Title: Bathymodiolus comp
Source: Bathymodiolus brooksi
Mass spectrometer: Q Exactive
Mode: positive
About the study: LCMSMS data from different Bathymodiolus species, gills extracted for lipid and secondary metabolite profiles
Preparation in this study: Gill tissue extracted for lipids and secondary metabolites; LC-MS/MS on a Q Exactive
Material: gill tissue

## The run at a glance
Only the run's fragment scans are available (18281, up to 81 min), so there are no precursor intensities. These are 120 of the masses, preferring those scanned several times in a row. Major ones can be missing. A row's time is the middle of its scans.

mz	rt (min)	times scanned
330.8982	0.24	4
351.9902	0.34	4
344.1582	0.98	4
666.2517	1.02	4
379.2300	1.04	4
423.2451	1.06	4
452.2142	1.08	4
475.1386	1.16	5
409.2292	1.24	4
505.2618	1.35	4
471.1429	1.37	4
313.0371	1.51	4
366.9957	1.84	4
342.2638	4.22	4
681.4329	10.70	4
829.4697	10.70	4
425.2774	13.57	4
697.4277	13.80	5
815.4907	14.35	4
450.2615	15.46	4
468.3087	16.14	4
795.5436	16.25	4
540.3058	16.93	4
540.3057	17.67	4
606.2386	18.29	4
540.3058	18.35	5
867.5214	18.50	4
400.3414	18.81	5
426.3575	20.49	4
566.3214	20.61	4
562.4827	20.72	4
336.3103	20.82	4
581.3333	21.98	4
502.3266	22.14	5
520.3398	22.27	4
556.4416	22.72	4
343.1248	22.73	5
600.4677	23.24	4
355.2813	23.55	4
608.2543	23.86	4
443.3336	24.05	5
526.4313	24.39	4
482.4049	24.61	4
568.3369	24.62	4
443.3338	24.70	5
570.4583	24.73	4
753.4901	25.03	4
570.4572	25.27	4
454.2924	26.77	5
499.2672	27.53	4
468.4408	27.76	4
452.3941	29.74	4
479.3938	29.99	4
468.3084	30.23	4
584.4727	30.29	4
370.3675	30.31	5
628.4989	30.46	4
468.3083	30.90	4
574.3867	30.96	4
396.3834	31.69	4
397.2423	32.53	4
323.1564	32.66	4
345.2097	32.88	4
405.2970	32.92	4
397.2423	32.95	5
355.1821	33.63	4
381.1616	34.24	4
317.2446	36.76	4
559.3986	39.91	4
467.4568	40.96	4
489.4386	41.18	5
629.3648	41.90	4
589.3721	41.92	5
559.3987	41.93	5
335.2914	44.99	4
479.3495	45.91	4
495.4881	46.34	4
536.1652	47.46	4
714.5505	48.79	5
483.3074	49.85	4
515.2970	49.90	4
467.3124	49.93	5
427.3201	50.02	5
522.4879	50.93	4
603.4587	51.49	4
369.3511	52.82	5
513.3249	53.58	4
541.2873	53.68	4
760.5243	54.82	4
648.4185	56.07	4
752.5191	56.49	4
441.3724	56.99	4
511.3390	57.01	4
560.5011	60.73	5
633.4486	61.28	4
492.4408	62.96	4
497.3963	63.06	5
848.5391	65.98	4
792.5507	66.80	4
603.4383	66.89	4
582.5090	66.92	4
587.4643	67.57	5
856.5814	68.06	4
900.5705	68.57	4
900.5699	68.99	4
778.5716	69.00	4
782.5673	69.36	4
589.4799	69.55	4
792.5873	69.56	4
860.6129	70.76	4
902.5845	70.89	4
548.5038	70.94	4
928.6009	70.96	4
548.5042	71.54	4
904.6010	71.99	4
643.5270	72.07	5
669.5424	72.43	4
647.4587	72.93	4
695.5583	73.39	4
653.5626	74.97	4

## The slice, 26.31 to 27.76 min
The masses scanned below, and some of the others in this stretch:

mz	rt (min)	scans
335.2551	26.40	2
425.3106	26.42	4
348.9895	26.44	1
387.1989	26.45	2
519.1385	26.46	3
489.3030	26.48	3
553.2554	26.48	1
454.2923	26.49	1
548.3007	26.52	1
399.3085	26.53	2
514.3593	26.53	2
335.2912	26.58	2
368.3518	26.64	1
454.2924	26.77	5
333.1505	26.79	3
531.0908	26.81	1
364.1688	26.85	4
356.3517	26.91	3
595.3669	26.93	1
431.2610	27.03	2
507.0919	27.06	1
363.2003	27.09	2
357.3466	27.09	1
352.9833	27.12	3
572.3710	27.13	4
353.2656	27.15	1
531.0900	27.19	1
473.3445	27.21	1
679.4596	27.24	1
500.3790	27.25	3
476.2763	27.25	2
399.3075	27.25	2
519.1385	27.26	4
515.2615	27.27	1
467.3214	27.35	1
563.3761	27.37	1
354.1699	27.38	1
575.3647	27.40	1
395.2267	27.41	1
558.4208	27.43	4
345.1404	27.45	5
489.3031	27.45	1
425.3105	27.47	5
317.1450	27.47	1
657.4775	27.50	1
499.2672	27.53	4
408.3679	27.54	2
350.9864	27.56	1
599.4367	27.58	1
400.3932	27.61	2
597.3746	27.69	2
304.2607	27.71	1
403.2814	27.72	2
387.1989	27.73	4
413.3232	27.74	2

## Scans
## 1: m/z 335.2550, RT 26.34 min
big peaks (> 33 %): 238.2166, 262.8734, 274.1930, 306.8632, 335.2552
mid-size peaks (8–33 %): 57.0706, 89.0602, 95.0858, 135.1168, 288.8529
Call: By mass alone: 135.1168 C10H15+, 95.0858 C7H11+, 89.0602 C4H9O2+. No formula scored well. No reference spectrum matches.

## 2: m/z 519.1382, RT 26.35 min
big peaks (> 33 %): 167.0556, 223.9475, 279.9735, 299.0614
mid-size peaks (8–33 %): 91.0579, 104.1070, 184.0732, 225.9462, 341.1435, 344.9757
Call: Likely siloxane background ion. This scan alone may not settle the call.

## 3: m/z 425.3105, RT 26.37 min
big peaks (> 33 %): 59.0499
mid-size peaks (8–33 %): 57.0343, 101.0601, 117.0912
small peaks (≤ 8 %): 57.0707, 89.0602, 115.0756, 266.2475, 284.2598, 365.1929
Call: Likely PPG (7), CC(O)COC(C)COC(C)COC(C)COC(C)COC(C)COC(C)CO (C21H44O8, [M+H]+).
Candidates for C21H44O8 [M+H]+, with the chance of each:
PPG (7), CC(O)COC(C)COC(C)COC(C)COC(C)COC(C)COC(C)CO: 0.72
something else: 0.28
Assigned peaks:
57.0343 C3H5O+
59.0499 C3H7O+
89.0602 C4H9O2+ (piece *COC(C)CO)
101.0601 C5H9O2+
117.0912 C6H13O2+

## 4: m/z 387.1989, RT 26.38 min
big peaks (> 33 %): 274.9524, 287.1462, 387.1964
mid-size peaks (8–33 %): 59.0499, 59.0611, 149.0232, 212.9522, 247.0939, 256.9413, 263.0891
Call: By mass alone: 59.0611 C2H7N2+. No formula scored well. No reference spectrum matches.

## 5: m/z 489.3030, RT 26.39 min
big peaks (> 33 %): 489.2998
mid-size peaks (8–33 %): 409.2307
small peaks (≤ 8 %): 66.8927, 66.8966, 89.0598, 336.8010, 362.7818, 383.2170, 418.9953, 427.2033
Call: By mass alone: 89.0598 C4H9O2+. No formula scored well. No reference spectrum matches.

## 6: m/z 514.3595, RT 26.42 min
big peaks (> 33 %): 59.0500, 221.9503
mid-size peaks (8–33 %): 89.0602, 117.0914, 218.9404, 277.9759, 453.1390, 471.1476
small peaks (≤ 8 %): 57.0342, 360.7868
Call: By mass alone: 117.0914 C6H13O2+, 89.0602 C4H9O2+. No formula scored well. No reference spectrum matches.

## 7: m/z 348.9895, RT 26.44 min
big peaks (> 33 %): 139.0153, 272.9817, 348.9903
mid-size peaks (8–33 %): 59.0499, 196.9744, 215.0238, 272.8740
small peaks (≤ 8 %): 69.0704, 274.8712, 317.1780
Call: Ion formula C9H18Cl3NaO4P+; adduct and structure open.

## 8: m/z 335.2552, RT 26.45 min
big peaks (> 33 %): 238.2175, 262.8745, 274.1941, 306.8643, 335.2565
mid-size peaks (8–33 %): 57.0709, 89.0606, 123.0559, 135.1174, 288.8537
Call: By mass alone: 135.1174 C10H15+, 123.0559 C6H7N2O+. No formula scored well. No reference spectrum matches.

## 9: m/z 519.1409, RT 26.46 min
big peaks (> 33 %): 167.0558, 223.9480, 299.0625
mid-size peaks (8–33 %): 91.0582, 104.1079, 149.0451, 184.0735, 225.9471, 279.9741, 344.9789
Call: Likely siloxane background ion. This scan alone may not settle the call.

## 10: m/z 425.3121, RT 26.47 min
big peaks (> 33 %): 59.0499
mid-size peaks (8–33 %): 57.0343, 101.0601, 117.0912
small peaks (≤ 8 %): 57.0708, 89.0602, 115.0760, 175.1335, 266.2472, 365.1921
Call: Likely PPG (7), CC(O)COC(C)COC(C)COC(C)COC(C)COC(C)COC(C)CO (C21H44O8, [M+H]+).
Candidates for C21H44O8 [M+H]+, with the chance of each:
PPG (7), CC(O)COC(C)COC(C)COC(C)COC(C)COC(C)COC(C)CO: 0.72
something else: 0.28
Assigned peaks:
57.0343 C3H5O+
59.0499 C3H7O+
89.0602 C4H9O2+ (piece *COC(C)CO)
101.0601 C5H9O2+
117.0912 C6H13O2+

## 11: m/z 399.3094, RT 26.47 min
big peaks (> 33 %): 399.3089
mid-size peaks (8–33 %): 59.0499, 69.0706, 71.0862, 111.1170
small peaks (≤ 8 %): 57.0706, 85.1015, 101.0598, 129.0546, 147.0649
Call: By mass alone: 129.0546 C6H9O3+, 111.1170 C8H15+, 101.0598 C5H9O2+, 85.1015 C6H13+, 71.0862 C5H11+, 69.0706 C5H9+. No formula scored well. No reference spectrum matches.

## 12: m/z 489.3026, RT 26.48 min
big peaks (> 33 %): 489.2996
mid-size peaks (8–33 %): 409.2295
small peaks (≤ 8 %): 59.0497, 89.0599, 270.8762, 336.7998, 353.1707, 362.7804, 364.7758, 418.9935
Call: By mass alone: 89.0599 C4H9O2+, 59.0497 C3H7O+. No formula scored well. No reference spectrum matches.

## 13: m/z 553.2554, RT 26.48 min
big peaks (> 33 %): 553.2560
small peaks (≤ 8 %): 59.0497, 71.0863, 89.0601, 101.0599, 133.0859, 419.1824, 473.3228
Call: By mass alone: 133.0859 C6H13O3+, 101.0599 C5H9O2+, 89.0601 C4H9O2+, 59.0497 C3H7O+. No formula scored well. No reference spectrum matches.

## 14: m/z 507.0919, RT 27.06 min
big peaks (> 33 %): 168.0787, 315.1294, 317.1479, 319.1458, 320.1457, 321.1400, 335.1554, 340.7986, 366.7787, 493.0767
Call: No formula scored well. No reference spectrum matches.

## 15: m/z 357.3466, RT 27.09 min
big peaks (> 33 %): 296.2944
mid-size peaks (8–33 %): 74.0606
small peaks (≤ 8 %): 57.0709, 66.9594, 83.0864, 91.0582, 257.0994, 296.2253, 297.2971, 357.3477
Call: Ion formula probably C21H45N2O2+.

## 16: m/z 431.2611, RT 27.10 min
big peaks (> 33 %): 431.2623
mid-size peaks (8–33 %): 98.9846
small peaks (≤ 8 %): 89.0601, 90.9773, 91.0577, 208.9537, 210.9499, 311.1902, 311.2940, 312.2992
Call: C20H40NaO8+; most likely C20H40O8 as [M+Na]+. No structure assigned. Likely class: Carboxylic acids and derivatives. This ion alone may not settle the call.
Assigned peaks:
89.0601 C4H9O2+
431.2623 C20H40NaO8+ precursor

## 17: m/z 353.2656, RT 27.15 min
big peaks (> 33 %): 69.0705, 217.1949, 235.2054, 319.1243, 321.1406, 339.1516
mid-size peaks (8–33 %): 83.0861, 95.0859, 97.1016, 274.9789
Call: By mass alone: 97.1016 C7H13+, 95.0859 C7H11+, 83.0861 C6H11+, 69.0705 C5H9+. No formula scored well. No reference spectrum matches.

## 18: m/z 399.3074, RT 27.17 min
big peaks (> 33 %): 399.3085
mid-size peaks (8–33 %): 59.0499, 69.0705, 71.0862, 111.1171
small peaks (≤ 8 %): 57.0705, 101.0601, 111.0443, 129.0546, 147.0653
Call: By mass alone: 147.0653 C6H11O4+, 129.0546 C6H9O3+, 111.1171 C8H15+, 111.0443 C6H7O2+, 101.0601 C5H9O2+, 71.0862 C5H11+, 69.0705 C5H9+, 57.0705 C4H9+. No formula scored well. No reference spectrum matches.

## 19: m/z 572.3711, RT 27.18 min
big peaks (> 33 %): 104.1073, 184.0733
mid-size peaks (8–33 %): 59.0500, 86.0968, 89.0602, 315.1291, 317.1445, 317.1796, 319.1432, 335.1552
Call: Likely the lipid LPC 22:4 (C30H54NO7P, [M+H]+).
Assigned peaks:
59.0500 C3H7O+
86.0968 C5H12N+
104.1073 C5H14NO+
184.0733 C5H15NO4P+

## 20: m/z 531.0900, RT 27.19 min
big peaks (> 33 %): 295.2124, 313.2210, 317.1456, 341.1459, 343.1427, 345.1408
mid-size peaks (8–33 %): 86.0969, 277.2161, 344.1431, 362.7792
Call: By mass alone: 86.0969 C5H12N+. No formula scored well. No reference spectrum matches.

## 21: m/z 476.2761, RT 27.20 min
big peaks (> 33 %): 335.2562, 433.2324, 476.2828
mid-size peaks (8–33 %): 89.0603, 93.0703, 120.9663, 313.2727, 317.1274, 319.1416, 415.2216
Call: A weak lead: LPE 16:0, C21H44NO7P, [M+Na]+.
Assigned peaks:
89.0603 C4H9O2+
93.0703 C7H9+
335.2562 C19H36NaO3+
433.2324 C19H39NaO7P+ loss of C2H5N

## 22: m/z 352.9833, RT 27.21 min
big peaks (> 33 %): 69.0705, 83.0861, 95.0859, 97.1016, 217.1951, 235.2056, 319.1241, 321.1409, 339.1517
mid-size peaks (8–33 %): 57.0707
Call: By mass alone: 97.1016 C7H13+, 95.0859 C7H11+, 83.0861 C6H11+, 69.0705 C5H9+. No formula scored well. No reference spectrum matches.

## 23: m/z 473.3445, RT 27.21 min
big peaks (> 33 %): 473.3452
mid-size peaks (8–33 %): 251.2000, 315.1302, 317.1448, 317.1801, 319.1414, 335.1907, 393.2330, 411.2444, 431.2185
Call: No formula scored well. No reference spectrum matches.

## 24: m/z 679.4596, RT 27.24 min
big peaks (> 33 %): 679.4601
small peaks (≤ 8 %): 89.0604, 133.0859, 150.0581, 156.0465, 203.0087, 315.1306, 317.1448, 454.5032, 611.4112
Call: Ion formula C33H68NaO12+; adduct and structure open. This ion alone may not settle the call.

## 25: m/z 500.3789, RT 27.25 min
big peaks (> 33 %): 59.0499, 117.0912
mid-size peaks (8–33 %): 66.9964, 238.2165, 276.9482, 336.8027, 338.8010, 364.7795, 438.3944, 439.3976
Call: Likely PPG (8), CC(O)COC(C)COC(C)COC(C)COC(C)COC(C)COC(C)COC(C)CO (C24H50O9, [M+NH4]+).
Candidates for C24H50O9 [M+NH4]+, with the chance of each:
PPG (8), CC(O)COC(C)COC(C)COC(C)COC(C)COC(C)COC(C)COC(C)CO: 0.84
something else: 0.16
Assigned peaks:
59.0499 C3H7O+
117.0912 C6H13O2+
238.2165 C15H28NO+

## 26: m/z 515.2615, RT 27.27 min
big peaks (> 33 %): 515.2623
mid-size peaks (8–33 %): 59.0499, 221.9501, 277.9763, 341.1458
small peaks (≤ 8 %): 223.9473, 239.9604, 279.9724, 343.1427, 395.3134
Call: No formula scored well. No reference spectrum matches.

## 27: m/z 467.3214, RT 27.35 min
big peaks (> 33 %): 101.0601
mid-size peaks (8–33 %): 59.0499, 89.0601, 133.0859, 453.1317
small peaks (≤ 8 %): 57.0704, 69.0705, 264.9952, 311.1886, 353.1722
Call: C23H47O9+; most likely C23H46O9 as [M+H]+. No structure assigned. This scan alone may not settle the call.
Candidates for C23H46O9 [M+H]+, with the chance of each:
CC(=O)OC(C)COC(C)COC(C)COC(C)COC(C)COC(C)COC(C)CO (in silico): 0.08
CC(=O)OCC(C)OCC(C)OCC(C)OCC(C)OCC(C)OCC(C)OCC(C)O (in silico): 0.03
something else: 0.89
Assigned peaks:
57.0704 C4H9+
59.0499 C3H7O+
89.0601 C4H9O2+
101.0601 C5H9O2+
133.0859 C6H13O3+

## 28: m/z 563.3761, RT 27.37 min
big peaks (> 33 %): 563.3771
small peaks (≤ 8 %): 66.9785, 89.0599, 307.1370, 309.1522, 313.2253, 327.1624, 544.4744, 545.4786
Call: Ion formula C27H56NaO10+; adduct and structure open. This ion alone may not settle the call.

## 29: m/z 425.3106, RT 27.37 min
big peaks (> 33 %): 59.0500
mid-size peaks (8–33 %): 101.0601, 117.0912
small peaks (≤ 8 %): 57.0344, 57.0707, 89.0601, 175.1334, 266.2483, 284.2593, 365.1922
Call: Likely PPG (7), CC(O)COC(C)COC(C)COC(C)COC(C)COC(C)COC(C)CO (C21H44O8, [M+H]+).
Candidates for C21H44O8 [M+H]+, with the chance of each:
PPG (7), CC(O)COC(C)COC(C)COC(C)COC(C)COC(C)COC(C)CO: 0.72
something else: 0.28
Assigned peaks:
57.0344 C3H5O+
59.0500 C3H7O+
89.0601 C4H9O2+ (piece *COC(C)CO)
101.0601 C5H9O2+
117.0912 C6H13O2+

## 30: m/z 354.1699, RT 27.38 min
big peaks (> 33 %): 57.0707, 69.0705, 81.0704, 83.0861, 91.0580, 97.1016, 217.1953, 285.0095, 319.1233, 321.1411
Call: Ion formula probably C21H24NO4+.
Assigned peaks:
57.0707 C4H9+
69.0705 C5H9+
81.0704 C6H9+
83.0861 C6H11+
97.1016 C7H13+

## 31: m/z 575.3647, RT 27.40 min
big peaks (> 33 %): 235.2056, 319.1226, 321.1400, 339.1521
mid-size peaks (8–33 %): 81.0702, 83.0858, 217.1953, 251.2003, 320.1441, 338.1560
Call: By mass alone: 83.0858 C6H11+, 81.0702 C6H9+. No formula scored well. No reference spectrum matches.

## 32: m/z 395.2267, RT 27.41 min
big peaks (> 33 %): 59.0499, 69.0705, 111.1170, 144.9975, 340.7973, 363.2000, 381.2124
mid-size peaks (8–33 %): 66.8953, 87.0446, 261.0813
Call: By mass alone: 111.1170 C8H15+, 87.0446 C4H7O2+, 69.0705 C5H9+. No formula scored well. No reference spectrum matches.

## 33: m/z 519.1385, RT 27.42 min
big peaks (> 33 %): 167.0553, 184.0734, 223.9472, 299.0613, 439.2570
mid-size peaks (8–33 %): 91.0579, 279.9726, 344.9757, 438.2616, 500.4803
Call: Likely siloxane background ion. This scan alone may not settle the call.

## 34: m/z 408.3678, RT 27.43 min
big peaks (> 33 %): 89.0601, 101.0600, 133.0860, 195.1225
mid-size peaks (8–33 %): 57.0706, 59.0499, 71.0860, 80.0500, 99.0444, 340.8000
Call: C22H50NO5+; most likely C22H46O5 as [M+NH4]+. No structure assigned.
Candidates for C22H46O5 [M+NH4]+, with the chance of each:
2-[2-[2-(2-tetradecoxyethoxy)ethoxy]ethoxy]ethanol, CCCCCCCCCCCCCCOCCOCCOCCOCCO: 0.45
something else: 0.55
Assigned peaks:
57.0706 C4H9+
59.0499 C3H7O+
71.0860 C5H11+
99.0444 C5H7O2+
101.0600 C5H9O2+
195.1225 C8H19O5+

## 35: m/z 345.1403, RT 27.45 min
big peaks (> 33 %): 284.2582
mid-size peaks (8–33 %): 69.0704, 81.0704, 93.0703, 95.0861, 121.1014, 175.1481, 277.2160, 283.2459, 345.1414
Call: By mass alone: 121.1014 C9H13+, 95.0861 C7H11+, 93.0703 C7H9+, 81.0704 C6H9+, 69.0704 C5H9+. No formula scored well. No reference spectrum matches.

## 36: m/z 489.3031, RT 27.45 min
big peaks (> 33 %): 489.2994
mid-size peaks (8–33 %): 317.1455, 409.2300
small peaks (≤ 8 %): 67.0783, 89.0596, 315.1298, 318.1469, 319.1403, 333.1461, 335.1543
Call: By mass alone: 89.0596 C4H9O2+. No formula scored well. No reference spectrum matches.

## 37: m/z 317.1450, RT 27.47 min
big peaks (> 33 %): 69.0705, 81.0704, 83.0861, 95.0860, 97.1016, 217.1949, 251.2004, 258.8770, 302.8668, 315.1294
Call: By mass alone: 97.1016 C7H13+, 95.0860 C7H11+, 83.0861 C6H11+, 81.0704 C6H9+, 69.0705 C5H9+. No formula scored well. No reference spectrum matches.

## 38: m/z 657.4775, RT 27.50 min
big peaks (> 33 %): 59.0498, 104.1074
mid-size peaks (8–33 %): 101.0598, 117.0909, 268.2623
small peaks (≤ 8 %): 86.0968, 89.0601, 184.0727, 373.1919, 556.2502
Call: Likely PPG (11), CC(O)COC(C)COC(C)COC(C)COC(C)COC(C)COC(C)COC(C)COC(C)COC(C)COC(C)CO (C33H68O12, [M+H]+). This scan alone may not settle the call.
Candidates for C33H68O12 [M+H]+, with the chance of each:
PPG (11), CC(O)COC(C)COC(C)COC(C)COC(C)COC(C)COC(C)COC(C)COC(C)COC(C)COC(C)CO: 0.85
something else: 0.15
Assigned peaks:
59.0498 C3H7O+
89.0601 C4H9O2+ (piece *COC(C)CO)
101.0598 C5H9O2+
117.0909 C6H13O2+

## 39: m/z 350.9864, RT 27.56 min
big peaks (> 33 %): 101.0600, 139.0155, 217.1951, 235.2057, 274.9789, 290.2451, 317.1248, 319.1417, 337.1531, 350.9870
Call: By mass alone: 101.0600 C5H9O2+. No formula scored well. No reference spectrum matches.

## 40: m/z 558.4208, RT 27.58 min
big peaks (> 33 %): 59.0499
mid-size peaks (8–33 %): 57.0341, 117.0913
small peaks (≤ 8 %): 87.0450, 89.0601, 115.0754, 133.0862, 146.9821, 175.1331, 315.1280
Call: Tentatively PPG (9), CC(O)COC(C)COC(C)COC(C)COC(C)COC(C)COC(C)COC(C)COC(C)CO (C27H56O10, [M+NH4]+).
Candidates for C27H56O10 [M+NH4]+, with the chance of each:
PPG (9), CC(O)COC(C)COC(C)COC(C)COC(C)COC(C)COC(C)COC(C)COC(C)CO: 0.58
something else: 0.42
Assigned peaks:
57.0341 C3H5O+
59.0499 C3H7O+
89.0601 C4H9O2+
117.0913 C6H13O2+
175.1331 C9H19O3+

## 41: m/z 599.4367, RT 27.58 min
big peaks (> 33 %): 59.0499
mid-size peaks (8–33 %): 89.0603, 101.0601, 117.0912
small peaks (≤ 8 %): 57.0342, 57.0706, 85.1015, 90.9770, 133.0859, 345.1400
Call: [M+H]+ of C30H62O11; a weak lead is CC(O)COC(C)COC(C)COC(C)COC(C)COCC(C)OCC(C)OCC(C)OCC(C)OCC(C)O or something close to it. Likely class: Organooxygen compounds.
Assigned peaks:
57.0342 C3H5O+
57.0706 C4H9+
59.0499 C3H7O+
85.1015 C6H13+
89.0603 C4H9O2+
101.0601 C5H9O2+
117.0912 C6H13O2+
133.0859 C6H13O3+
345.1400 C12H25O11+

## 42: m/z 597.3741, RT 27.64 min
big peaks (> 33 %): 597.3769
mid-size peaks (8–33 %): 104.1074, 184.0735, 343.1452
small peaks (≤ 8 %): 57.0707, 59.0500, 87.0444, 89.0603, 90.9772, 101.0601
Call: By mass alone: 104.1074 C5H14NO+, 101.0601 C5H9O2+, 89.0603 C4H9O2+, 87.0444 C4H7O2+. No formula scored well. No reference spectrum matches.

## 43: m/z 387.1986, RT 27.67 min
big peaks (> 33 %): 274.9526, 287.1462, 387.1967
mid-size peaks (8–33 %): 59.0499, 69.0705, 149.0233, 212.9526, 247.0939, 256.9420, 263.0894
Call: By mass alone: 149.0233 C8H5O3+, 69.0705 C5H9+. No formula scored well. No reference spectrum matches.

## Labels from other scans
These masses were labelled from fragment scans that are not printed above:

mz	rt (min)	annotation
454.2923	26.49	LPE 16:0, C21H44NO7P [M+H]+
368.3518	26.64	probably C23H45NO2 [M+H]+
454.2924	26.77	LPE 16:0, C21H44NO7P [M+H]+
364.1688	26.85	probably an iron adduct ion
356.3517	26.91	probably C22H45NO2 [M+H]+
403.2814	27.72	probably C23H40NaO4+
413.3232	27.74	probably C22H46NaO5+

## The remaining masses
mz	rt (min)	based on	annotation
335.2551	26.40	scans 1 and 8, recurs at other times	unknown (perhaps background, or a peak's tail)
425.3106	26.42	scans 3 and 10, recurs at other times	likely PPG (7), C21H44O8 [M+H]+, usually a lab contaminant (perhaps background, or a peak's tail)
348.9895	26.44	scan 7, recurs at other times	probably C9H18Cl3NaO4P+ (perhaps background, or a peak's tail)
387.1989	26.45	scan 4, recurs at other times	unknown (perhaps background, or a peak's tail)
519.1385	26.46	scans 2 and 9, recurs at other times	probably a siloxane background ion (perhaps background, or a peak's tail)
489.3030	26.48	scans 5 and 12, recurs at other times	unknown (perhaps background, or a peak's tail)
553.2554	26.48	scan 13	unknown
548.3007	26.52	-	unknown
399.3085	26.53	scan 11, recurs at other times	unknown (perhaps background, or a peak's tail)
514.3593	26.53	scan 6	unknown
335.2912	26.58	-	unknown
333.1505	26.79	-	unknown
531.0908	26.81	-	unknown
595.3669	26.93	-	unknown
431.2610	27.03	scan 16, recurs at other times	probably C20H40O8 [M+Na]+ (perhaps background, or a peak's tail)
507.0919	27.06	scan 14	unknown
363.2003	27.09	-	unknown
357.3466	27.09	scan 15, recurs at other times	tentatively C21H45N2O2+ (perhaps background, or a peak's tail)
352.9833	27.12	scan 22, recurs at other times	unknown (perhaps background, or a peak's tail)
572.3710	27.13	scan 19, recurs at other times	likely LPC 22:4, C30H54NO7P [M+H]+ (perhaps background, or a peak's tail)
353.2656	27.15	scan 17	unknown
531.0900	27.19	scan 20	unknown
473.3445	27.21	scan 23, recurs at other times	unknown (perhaps background, or a peak's tail)
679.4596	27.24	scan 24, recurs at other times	probably C33H68NaO12+ (perhaps background, or a peak's tail)
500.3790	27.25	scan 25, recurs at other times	likely PPG (8), C24H50O9 [M+NH4]+, usually a lab contaminant (perhaps background, or a peak's tail)
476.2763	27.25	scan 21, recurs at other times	tentatively LPE 16:0, C21H44NO7P [M+Na]+ (perhaps background, or a peak's tail)
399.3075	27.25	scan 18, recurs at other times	unknown (perhaps background, or a peak's tail)
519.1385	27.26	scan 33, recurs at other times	probably a siloxane background ion (perhaps background, or a peak's tail)
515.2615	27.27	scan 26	unknown
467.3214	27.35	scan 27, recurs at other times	probably C23H46O9 [M+H]+ (perhaps background, or a peak's tail)
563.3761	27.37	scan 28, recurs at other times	probably C27H56NaO10+ (perhaps background, or a peak's tail)
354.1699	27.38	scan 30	tentatively C21H24NO4+
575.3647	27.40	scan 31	unknown
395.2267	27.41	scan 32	unknown
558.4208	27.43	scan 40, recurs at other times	tentatively PPG (9), C27H56O10 [M+NH4]+, usually a lab contaminant (perhaps background, or a peak's tail)
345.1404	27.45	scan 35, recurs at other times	unknown (perhaps background, or a peak's tail)
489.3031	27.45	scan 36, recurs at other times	unknown (perhaps background, or a peak's tail)
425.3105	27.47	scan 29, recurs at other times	likely PPG (7), C21H44O8 [M+H]+, usually a lab contaminant (perhaps background, or a peak's tail)
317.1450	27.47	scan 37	unknown
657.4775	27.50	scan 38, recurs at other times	likely PPG (11), C33H68O12 [M+H]+, usually a lab contaminant (perhaps background, or a peak's tail)
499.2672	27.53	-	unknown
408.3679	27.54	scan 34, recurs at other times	probably C22H46O5 [M+NH4]+ (perhaps background, or a peak's tail)
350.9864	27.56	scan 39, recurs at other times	unknown (perhaps background, or a peak's tail)
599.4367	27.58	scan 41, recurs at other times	tentatively CC(O)COC(C)COC(C)COC(C)COC(C)COCC(C)OCC(C)OCC(C)OCC(C)OCC(C)O or an isomer, C30H62O11 [M+H]+, usually a lab contaminant (perhaps background, or a peak's tail)
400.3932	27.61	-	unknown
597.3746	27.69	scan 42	unknown
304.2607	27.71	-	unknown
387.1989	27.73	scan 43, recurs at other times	unknown (perhaps background, or a peak's tail)